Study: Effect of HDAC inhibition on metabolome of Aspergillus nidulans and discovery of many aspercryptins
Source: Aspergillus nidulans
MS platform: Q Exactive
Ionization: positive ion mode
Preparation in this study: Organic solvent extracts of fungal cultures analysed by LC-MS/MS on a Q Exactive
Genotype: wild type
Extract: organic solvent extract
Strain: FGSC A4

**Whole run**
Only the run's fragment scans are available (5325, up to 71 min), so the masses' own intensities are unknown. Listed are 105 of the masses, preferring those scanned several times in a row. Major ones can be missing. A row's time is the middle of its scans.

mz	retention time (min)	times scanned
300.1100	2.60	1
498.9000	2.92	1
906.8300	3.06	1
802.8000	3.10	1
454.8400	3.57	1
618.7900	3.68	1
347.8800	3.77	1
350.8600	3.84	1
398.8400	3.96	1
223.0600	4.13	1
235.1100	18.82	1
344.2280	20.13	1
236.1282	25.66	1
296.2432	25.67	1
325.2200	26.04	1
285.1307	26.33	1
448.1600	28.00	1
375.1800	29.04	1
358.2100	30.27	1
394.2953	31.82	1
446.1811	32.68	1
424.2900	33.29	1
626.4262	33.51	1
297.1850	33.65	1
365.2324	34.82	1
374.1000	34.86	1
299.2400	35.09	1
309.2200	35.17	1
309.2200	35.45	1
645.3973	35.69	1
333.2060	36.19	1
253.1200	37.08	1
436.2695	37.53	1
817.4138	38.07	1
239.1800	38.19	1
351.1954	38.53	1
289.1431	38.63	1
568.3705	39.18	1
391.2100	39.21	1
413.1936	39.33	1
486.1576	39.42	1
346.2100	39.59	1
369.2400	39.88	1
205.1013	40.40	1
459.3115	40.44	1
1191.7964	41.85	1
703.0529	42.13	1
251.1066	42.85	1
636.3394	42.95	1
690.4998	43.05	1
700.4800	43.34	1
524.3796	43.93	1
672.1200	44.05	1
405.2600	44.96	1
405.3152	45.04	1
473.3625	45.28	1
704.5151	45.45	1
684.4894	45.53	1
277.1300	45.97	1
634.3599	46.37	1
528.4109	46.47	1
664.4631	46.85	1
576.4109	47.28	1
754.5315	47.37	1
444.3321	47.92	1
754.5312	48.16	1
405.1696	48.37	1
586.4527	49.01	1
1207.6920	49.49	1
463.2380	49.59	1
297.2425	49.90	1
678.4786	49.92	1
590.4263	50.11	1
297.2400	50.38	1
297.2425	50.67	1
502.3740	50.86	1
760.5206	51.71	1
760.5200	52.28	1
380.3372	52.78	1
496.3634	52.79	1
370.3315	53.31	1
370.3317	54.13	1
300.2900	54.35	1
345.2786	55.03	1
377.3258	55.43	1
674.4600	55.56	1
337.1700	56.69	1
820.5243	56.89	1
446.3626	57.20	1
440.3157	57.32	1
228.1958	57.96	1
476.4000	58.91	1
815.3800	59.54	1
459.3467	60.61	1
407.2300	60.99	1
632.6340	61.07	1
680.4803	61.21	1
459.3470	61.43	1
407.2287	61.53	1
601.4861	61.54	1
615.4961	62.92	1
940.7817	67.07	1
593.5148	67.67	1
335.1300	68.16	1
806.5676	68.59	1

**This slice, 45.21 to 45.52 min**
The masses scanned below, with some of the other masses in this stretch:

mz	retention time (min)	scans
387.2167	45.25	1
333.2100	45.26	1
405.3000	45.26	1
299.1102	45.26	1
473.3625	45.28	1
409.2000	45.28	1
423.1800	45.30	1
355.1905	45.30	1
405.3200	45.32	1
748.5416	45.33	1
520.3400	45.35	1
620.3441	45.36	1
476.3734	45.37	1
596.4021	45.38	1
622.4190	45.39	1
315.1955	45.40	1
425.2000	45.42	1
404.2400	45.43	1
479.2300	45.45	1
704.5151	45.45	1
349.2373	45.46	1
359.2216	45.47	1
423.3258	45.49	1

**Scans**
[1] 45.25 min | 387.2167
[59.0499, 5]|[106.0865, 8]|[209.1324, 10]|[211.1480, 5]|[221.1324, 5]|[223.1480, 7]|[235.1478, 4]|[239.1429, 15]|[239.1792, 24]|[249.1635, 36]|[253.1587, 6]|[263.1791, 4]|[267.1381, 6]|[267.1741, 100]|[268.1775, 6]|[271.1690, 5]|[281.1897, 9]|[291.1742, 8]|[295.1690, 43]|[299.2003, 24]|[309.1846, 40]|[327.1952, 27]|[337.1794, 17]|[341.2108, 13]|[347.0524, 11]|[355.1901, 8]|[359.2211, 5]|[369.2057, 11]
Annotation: Ion formula C23H31O5+; adduct and structure open. Confidence 1.00.
Peak formulas, by exact mass:
  369.2057: C23H29O4+
  355.1901: C22H27O4+
  341.2108: C22H29O3+
  327.1952: C21H27O3+
  309.1846: C21H25O2+
  299.2003: C20H27O2+
  295.1690: C20H23O2+
  291.1742: C21H23O+
  271.1690: C18H23O2+
  267.1741: C19H23O+
  267.1381: C18H19O2+
  253.1587: C18H21O+
  249.1635: C19H21+
  239.1792: C18H23+
  239.1429: C17H19O+
  235.1478: C18H19+
  223.1480: C17H19+
  221.1324: C17H17+
  211.1480: C16H19+
  209.1324: C16H17+
  59.0499: C3H7O+

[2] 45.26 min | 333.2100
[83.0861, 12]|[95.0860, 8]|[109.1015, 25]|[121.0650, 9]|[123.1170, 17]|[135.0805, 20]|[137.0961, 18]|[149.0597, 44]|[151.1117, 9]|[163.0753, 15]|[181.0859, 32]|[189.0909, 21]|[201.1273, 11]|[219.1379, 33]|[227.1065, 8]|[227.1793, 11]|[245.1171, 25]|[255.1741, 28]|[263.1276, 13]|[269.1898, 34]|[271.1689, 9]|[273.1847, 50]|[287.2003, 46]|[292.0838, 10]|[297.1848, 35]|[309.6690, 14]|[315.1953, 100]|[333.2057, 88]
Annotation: Fragments with one fitting formula: 123.1170 C9H15+, 121.0650 C8H9O+, 109.1015 C8H13+, 95.0860 C7H11+, 83.0861 C6H11+.

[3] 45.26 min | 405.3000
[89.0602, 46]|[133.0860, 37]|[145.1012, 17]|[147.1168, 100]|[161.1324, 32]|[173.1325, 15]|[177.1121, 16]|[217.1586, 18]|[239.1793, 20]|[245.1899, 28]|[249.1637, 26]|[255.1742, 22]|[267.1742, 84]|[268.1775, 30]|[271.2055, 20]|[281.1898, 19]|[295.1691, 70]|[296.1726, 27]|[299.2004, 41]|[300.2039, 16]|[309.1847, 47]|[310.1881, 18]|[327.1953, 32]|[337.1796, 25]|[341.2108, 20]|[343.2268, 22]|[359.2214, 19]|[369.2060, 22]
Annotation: Best ion formula, uncertain: C25H41O4+. Some main peaks are unassigned, so the spectrum may be mixed.

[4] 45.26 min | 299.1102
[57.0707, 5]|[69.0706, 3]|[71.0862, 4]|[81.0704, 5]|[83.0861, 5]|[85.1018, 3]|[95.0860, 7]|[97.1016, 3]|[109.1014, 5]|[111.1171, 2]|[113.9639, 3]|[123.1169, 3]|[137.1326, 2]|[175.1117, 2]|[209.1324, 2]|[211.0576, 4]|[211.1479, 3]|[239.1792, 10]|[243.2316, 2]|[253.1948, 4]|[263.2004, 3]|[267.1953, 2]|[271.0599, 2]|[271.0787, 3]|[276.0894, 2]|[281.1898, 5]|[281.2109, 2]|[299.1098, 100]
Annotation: Best ion formula, uncertain: C12H20NaO7+. This spectrum alone may not be enough to confirm it. Confidence 0.60.
Structure candidates for C12H20O7 [M+Na]+, most likely first:
  26% Triethyl citrate, CCOC(=O)CC(O)(CC(=O)OCC)C(=O)OCC
  74% not listed
Peak formulas, by exact mass:
  299.1098: precursor
  271.0787: C10H16NaO7+
  211.0576: C8H12NaO5+
  137.1326: C10H17+
  123.1169: C9H15+
  111.1171: C8H15+
  109.1014: C8H13+
  97.1016: C7H13+
  95.0860: C7H11+
  85.1018: C6H13+
  83.0861: C6H11+
  81.0704: C6H9+
  71.0862: C5H11+
  69.0706: C5H9+
  57.0707: C4H9+

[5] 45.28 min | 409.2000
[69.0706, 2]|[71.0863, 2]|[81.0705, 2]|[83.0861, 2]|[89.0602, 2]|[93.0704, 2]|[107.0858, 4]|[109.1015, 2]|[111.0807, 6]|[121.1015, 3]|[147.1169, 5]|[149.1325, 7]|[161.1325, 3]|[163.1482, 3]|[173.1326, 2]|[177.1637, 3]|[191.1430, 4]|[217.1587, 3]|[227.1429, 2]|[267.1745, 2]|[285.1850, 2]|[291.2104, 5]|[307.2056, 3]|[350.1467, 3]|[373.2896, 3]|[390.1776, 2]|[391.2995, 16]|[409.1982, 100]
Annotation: Best ion formula, uncertain: C23H30NaO5+. Another ion of the same compound would help confirm this. Confidence 0.67.
Peak formulas, by exact mass:
  409.1982: precursor
  307.2056: C22H27O+
  291.2104: C22H27+
  285.1850: C19H25O2+
  267.1745: C19H23O+
  227.1429: C16H19O+
  217.1587: C15H21O+
  191.1430: C13H19O+
  177.1637: C13H21+
  173.1326: C13H17+
  163.1482: C12H19+
  161.1325: C12H17+
  149.1325: C11H17+
  147.1169: C11H15+
  121.1015: C9H13+
  111.0807: C7H11O+
  109.1015: C8H13+
  107.0858: C8H11+
  93.0704: C7H9+
  83.0861: C6H11+
  81.0705: C6H9+
  71.0863: C5H11+
  69.0706: C5H9+

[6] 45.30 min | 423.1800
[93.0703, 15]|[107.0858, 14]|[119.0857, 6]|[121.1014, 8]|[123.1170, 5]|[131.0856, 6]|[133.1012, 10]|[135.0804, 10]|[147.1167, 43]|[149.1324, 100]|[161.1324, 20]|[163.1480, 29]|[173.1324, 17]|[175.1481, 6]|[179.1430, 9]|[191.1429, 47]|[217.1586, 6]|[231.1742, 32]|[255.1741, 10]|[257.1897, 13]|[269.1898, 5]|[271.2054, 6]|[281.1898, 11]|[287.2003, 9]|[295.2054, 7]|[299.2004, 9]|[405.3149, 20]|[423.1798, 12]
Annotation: Formula candidates: C25H27O6+ 0.85. If C25H27O6+: peaks explained: 255.1741 C18H23O+, 217.1586 C15H21O+, 191.1429 C13H19O+, 179.1430 C12H19O+, 175.1481 C13H19+, 173.1324 C13H17+, 163.1480 C12H19+, 161.1324 C12H17+, 149.1324 C11H17+, 147.1167 C11H15+, 135.0804 C9H11O+, 133.1012 C10H13+, 131.0856 C10H11+, 123.1170 C9H15+, 121.1014 C9H13+, 119.0857 C9H11+, 107.0858 C8H11+, 93.0703 C7H9+.

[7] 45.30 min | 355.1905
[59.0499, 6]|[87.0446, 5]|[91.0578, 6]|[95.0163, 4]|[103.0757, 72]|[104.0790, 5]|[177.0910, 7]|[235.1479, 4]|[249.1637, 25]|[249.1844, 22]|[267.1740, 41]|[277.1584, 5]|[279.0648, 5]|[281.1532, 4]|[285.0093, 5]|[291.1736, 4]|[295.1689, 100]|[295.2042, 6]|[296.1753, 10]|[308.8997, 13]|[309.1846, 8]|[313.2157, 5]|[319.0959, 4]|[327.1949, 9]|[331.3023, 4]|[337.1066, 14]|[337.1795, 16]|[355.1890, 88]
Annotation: Precursor loses C2H4O2 to 295.1689. Formula candidates: C14H31N2O6S+ 0.61. The first would be C14H30N2O6S as [M+H]+. If C14H31N2O6S+: fragments: 337.1795 C14H29N2O5S+, 327.1949 C13H31N2O5S+, 309.1846 C13H29N2O4S+, 295.1689 C12H27N2O4S+, 291.1736 C13H27N2O3S+, 281.1532 C11H25N2O4S+, 277.1584 C12H25N2O3S+, 267.1740 C11H27N2O3S+, 249.1637 C11H25N2O2S+, 235.1479 C10H23N2O2S+, 177.0910 C11H13O2+, 103.0757 C5H11O2+, 95.0163 C2H7O2S+, 91.0578 C4H11S+, 87.0446 C4H7O2+, 59.0499 C3H7O+.

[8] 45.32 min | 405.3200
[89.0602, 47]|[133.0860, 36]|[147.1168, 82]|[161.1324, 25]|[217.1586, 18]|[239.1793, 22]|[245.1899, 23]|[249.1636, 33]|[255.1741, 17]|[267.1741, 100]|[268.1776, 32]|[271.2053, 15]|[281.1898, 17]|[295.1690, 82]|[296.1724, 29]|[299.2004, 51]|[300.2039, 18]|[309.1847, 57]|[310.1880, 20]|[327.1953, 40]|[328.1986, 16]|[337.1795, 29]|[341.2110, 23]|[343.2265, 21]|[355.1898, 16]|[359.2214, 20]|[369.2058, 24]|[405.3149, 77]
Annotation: Fragments with one fitting formula: 161.1324 C12H17+, 147.1168 C11H15+, 133.0860 C6H13O3+, 89.0602 C4H9O2+.

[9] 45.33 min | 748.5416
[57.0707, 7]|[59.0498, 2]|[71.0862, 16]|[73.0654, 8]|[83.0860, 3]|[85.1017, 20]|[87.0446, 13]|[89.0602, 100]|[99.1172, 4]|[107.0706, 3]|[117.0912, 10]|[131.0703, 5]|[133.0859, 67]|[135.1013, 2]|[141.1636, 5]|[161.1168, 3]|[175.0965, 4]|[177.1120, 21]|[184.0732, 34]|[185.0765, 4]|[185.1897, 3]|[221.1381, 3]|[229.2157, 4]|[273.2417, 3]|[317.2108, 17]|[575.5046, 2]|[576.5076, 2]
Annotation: Fragments with one fitting formula: 141.1636 C10H21+, 131.0703 C6H11O3+, 117.0912 C6H13O2+, 89.0602 C4H9O2+, 87.0446 C4H7O2+, 85.1017 C6H13+, 73.0654 C4H9O+, 71.0862 C5H11+.

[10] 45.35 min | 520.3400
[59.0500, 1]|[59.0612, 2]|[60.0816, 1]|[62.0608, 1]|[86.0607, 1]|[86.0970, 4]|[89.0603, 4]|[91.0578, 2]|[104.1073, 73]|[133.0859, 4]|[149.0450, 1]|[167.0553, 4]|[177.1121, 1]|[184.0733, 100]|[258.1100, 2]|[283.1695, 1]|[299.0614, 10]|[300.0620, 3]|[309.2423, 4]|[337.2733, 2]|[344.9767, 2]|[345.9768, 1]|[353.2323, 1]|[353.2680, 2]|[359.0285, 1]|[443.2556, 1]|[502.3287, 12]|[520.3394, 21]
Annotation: LPC 18:2, C26H50NO7P, [M+H]+; lysophosphatidylcholine by its class-specific fragments. The chain is known only by its carbons and double bonds.
Peak formulas, by exact mass:
  520.3394: precursor
  502.3287: C26H49NO6P+
  184.0733: C5H15NO4P+
  104.1073: C5H14NO+
  86.0970: C5H12N+

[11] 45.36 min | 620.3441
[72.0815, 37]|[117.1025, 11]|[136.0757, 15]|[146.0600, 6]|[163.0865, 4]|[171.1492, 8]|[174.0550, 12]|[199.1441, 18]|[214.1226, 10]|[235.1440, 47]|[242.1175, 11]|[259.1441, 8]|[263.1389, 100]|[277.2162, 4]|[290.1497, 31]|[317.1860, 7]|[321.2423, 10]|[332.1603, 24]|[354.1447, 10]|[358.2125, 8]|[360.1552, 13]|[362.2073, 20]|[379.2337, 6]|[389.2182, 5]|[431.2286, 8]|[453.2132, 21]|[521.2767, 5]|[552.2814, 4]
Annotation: Likely formula C34H45N5O6 ([M+H]+, ion C34H46N5O6+). A better scan would help confirm this. Confidence 0.77.
Peak formulas, by exact mass:
  552.2814: C29H38N5O6+
  521.2767: C29H37N4O5+
  453.2132: C24H29N4O5+
  431.2286: C22H31N4O5+
  389.2182: C20H29N4O4+
  379.2337: C19H31N4O4+
  362.2073: C19H28N3O4+
  360.1552: C18H22N3O5+
  358.2125: C20H28N3O3+
  354.1447: C19H20N3O4+
  332.1603: C17H22N3O4+
  317.1860: C18H25N2O3+
  290.1497: C15H20N3O3+
  277.2162: C18H29O2+
  263.1389: C14H19N2O3+
  259.1441: C15H19N2O2+
  242.1175: C15H16NO2+
  235.1440: C13H19N2O2+
  214.1226: C14H16NO+
  199.1441: C10H19N2O2+
  174.0550: C10H8NO2+
  171.1492: C9H19N2O+
  163.0865: C9H11N2O+
  146.0600: C9H8NO+
  136.0757: C8H10NO+
  117.1025: C5H13N2O+
  72.0815: C4H10N+

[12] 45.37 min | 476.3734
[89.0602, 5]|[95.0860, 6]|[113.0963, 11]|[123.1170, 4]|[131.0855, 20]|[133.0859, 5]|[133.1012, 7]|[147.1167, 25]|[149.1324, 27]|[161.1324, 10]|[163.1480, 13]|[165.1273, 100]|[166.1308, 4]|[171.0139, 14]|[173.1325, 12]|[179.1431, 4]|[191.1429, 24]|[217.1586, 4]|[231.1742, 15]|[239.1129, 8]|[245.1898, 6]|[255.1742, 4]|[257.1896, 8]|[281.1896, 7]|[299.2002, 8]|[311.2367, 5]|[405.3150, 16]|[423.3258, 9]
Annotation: Likely formula C29H46O4 ([M+NH4]+, ion C29H50NO4+). Confidence 0.97.
Peak formulas, by exact mass:
  423.3258: C29H43O2+
  405.3150: C29H41O+
  255.1742: C18H23O+
  245.1898: C17H25O+
  231.1742: C16H23O+
  217.1586: C15H21O+
  191.1429: C13H19O+
  179.1431: C12H19O+
  173.1325: C13H17+
  165.1273: C11H17O+
  163.1480: C12H19+
  161.1324: C12H17+
  149.1324: C11H17+
  147.1167: C11H15+
  133.1012: C10H13+
  131.0855: C10H11+
  123.1170: C9H15+
  113.0963: C7H13O+
  95.0860: C7H11+

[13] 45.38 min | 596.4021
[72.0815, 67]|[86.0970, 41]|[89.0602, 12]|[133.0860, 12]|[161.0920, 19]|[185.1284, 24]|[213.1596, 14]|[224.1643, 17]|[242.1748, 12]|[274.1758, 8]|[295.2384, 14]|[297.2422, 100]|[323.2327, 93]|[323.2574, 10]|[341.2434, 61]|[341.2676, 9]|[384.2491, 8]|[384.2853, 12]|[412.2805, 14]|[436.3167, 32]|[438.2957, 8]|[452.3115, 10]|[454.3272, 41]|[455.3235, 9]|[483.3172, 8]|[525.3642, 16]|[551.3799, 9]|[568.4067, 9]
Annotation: Likely formula C30H53N5O7 ([M+H]+, ion C30H54N5O7+). Confidence 0.98. Likely class: Peptidomimetics.
Peak formulas, by exact mass:
  568.4067: C29H54N5O6+
  551.3799: C29H51N4O6+
  525.3642: C27H49N4O6+
  455.3235: C23H43N4O5+
  454.3272: C24H44N3O5+
  452.3115: C24H42N3O5+
  436.3167: C24H42N3O4+
  412.2805: C21H38N3O5+
  384.2853: C20H38N3O4+
  384.2491: C19H34N3O5+
  323.2574: C18H33N3O2+•
  295.2384: C17H31N2O2+
  224.1643: C13H22NO2+
  213.1596: C11H21N2O2+
  185.1284: C9H17N2O2+
  161.0920: C6H13N2O3+
  86.0970: C5H12N+
  72.0815: C4H10N+

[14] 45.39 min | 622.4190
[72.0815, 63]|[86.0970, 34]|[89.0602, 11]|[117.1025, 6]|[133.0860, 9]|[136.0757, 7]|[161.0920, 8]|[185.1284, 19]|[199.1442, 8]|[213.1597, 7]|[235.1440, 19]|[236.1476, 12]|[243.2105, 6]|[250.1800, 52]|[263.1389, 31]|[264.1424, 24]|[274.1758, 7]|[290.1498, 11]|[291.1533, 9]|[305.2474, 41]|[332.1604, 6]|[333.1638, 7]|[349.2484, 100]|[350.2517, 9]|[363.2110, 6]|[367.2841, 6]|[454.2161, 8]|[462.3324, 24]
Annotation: Fragments with one fitting formula: 161.0920 C6H13N2O3+, 136.0757 C8H10NO+, 133.0860 C6H13O3+, 117.1025 C5H13N2O+, 89.0602 C4H9O2+, 86.0970 C5H12N+, 72.0815 C4H10N+.

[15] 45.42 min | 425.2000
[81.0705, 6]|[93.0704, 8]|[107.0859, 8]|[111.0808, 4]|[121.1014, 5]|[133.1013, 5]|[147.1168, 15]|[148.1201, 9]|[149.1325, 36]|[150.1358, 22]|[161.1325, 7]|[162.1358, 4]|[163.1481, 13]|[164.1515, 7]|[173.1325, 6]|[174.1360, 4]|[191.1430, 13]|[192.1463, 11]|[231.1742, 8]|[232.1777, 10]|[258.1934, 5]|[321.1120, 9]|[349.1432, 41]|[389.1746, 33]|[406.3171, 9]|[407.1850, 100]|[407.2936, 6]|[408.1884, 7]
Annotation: Fragments with one fitting formula: 173.1325 C13H17+, 163.1481 C12H19+, 161.1325 C12H17+, 149.1325 C11H17+, 147.1168 C11H15+, 121.1014 C9H13+, 107.0859 C8H11+, 93.0704 C7H9+, 81.0705 C6H9+.

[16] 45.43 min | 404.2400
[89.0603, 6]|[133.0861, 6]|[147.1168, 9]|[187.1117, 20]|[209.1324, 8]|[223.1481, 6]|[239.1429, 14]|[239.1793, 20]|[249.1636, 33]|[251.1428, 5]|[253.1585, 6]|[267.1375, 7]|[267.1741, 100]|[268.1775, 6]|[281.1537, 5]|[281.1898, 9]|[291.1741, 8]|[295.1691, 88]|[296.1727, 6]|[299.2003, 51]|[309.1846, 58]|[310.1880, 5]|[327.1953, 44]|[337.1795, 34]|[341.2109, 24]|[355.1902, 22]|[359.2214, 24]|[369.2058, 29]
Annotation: Fragments with one fitting formula: 147.1168 C11H15+, 133.0861 C6H13O3+, 89.0603 C4H9O2+.

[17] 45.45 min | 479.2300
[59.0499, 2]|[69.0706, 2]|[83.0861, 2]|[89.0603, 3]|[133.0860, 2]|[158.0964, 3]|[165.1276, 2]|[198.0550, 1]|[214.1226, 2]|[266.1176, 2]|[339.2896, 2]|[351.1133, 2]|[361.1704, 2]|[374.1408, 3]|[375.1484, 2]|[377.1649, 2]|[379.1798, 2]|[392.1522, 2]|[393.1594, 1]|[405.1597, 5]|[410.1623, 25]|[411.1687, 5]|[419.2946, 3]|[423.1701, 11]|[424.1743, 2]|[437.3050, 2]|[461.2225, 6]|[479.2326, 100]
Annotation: Precursor loses C5H8 to 411.1687. Fragments with one fitting formula: 165.1276 C11H17O+, 158.0964 C11H12N+, 133.0860 C6H13O3+, 89.0603 C4H9O2+, 83.0861 C6H11+, 69.0706 C5H9+. Formula candidates: C29H32N2NaO3+ 0.10.

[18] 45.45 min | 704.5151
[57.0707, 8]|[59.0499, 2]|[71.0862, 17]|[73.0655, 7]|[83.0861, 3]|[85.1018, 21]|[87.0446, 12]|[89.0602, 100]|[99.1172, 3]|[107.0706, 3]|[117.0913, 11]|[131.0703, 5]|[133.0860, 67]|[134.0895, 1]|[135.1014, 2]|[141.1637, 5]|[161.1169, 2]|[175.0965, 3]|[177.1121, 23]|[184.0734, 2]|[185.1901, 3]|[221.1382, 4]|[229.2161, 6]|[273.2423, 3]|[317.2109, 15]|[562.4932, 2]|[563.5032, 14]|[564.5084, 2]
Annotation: [M+NH4]+ of C34H70O13; a weak lead is CCCCCCCCCCOCCOCCOCCOCCOCCOCCOCCOCCOCCOCCOCCOCCO or something close to it. Confidence 0.52.
Peak formulas, by exact mass:
  317.2109: C20H29O3+
  229.2161: C14H29O2+
  221.1382: C10H21O5+
  177.1121: C8H17O4+
  141.1637: C10H21+
  133.0860: C6H13O3+
  131.0703: C6H11O3+
  117.0913: C6H13O2+
  89.0602: C4H9O2+
  87.0446: C4H7O2+
  85.1018: C6H13+
  73.0655: C4H9O+
  71.0862: C5H11+
  57.0707: C4H9+

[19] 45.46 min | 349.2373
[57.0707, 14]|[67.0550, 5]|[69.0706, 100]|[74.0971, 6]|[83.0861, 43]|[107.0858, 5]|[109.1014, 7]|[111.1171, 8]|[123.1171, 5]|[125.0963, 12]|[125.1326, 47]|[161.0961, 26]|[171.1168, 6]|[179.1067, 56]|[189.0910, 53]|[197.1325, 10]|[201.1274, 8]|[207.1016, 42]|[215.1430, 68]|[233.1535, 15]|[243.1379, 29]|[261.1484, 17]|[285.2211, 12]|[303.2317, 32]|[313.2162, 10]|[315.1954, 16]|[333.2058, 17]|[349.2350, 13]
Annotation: Ion formula C21H33O4+; adduct and structure open. Confidence 1.00.
Peak formulas, by exact mass:
  349.2350: precursor
  333.2058: C20H29O4+
  315.1954: C20H27O3+
  313.2162: C21H29O2+
  303.2317: C20H31O2+
  285.2211: C20H29O+
  261.1484: C16H21O3+
  233.1535: C15H21O2+
  215.1430: C15H19O+
  207.1016: C12H15O3+
  201.1274: C14H17O+
  189.0910: C12H13O2+
  179.1067: C11H15O2+
  171.1168: C13H15+
  161.0961: C11H13O+
  125.1326: C9H17+
  125.0963: C8H13O+
  123.1171: C9H15+
  111.1171: C8H15+
  109.1014: C8H13+
  107.0858: C8H11+
  83.0861: C6H11+
  69.0706: C5H9+
  67.0550: C5H7+
  57.0707: C4H9+

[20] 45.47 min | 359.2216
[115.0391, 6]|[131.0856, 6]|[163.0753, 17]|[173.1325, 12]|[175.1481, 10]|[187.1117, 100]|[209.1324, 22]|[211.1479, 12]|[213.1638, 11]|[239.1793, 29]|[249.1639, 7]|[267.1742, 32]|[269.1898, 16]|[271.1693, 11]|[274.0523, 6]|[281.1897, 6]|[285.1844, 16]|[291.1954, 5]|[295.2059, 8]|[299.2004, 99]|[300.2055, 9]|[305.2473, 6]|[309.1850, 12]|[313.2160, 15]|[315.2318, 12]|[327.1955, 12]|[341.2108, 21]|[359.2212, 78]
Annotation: Ion formula C22H31O4+; adduct and structure open. Confidence 1.00.
Peak formulas, by exact mass:
  359.2212: precursor
  341.2108: C22H29O3+
  327.1955: C21H27O3+
  315.2318: C21H31O2+
  313.2160: C21H29O2+
  309.1850: C21H25O2+
  299.2004: C20H27O2+
  295.2059: C21H27O+
  291.1954: C18H27O3+
  271.1693: C18H23O2+
  269.1898: C19H25O+
  267.1742: C19H23O+
  249.1639: C19H21+
  239.1793: C18H23+
  213.1638: C16H21+
  211.1479: C16H19+
  209.1324: C16H17+
  187.1117: C13H15O+
  175.1481: C13H19+
  173.1325: C13H17+
  163.0753: C10H11O2+
  131.0856: C10H11+
  115.0391: C5H7O3+

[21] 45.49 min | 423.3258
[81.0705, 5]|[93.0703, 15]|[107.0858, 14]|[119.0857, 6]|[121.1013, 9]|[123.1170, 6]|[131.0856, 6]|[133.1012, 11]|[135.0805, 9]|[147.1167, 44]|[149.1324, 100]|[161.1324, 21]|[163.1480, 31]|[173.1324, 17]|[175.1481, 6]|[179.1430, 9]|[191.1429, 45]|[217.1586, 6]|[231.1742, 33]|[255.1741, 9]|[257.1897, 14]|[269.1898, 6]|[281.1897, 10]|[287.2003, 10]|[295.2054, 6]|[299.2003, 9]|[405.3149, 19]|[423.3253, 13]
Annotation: Ion formula C29H43O2+; adduct and structure open. Confidence 0.99.
Peak formulas, by exact mass:
  423.3253: precursor
  405.3149: C29H41O+
  299.2003: C20H27O2+
  295.2054: C21H27O+
  287.2003: C19H27O2+
  281.1897: C20H25O+
  269.1898: C19H25O+
  255.1741: C18H23O+
  231.1742: C16H23O+
  217.1586: C15H21O+
  191.1429: C13H19O+
  179.1430: C12H19O+
  175.1481: C13H19+
  173.1324: C13H17+
  163.1480: C12H19+
  161.1324: C12H17+
  149.1324: C11H17+
  147.1167: C11H15+
  135.0805: C9H11O+
  133.1012: C10H13+
  131.0856: C10H11+
  123.1170: C9H15+
  121.1013: C9H13+
  119.0857: C9H11+
  107.0858: C8H11+
  93.0703: C7H9+
  81.0705: C6H9+

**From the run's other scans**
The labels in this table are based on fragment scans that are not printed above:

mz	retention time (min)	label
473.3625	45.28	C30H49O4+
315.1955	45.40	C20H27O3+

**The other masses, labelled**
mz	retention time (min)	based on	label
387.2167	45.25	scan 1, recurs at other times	C23H31O5+ (perhaps background, or a peak's tail)
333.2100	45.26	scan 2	unassigned
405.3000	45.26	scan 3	tentatively C25H41O4+ (the spectrum may be mixed)
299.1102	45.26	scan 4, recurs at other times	tentatively C12H20NaO7+ (perhaps background, or a peak's tail)
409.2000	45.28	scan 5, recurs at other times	tentatively C23H30NaO5+ (perhaps background, or a peak's tail)
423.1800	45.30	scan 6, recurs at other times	unassigned (perhaps background, or a peak's tail)
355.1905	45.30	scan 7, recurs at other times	unassigned (perhaps background, or a peak's tail)
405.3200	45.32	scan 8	unassigned
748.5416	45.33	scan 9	unassigned
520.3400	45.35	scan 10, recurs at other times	LPC 18:2, C26H50NO7P [M+H]+ (perhaps background, or a peak's tail)
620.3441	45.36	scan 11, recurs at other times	probably C34H45N5O6 [M+H]+ (perhaps background, or a peak's tail)
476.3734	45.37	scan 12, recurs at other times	probably C29H46O4 [M+NH4]+ (perhaps background, or a peak's tail)
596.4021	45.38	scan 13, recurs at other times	probably C30H53N5O7 [M+H]+ (perhaps background, or a peak's tail)
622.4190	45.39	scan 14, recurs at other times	unassigned (perhaps background, or a peak's tail)
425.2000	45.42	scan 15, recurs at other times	unassigned (perhaps background, or a peak's tail)
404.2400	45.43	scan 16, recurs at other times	unassigned (perhaps background, or a peak's tail)
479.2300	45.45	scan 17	unassigned
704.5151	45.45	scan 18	tentatively CCCCCCCCCCOCCOCCOCCOCCOCCOCCOCCOCCOCCOCCOCCOCCO or an isomer, C34H70O13 [M+NH4]+, usually a lab contaminant
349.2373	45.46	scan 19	C21H33O4+
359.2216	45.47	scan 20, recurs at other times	C22H31O4+ (perhaps background, or a peak's tail)
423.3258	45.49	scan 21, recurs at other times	C29H43O2+ (perhaps background, or a peak's tail)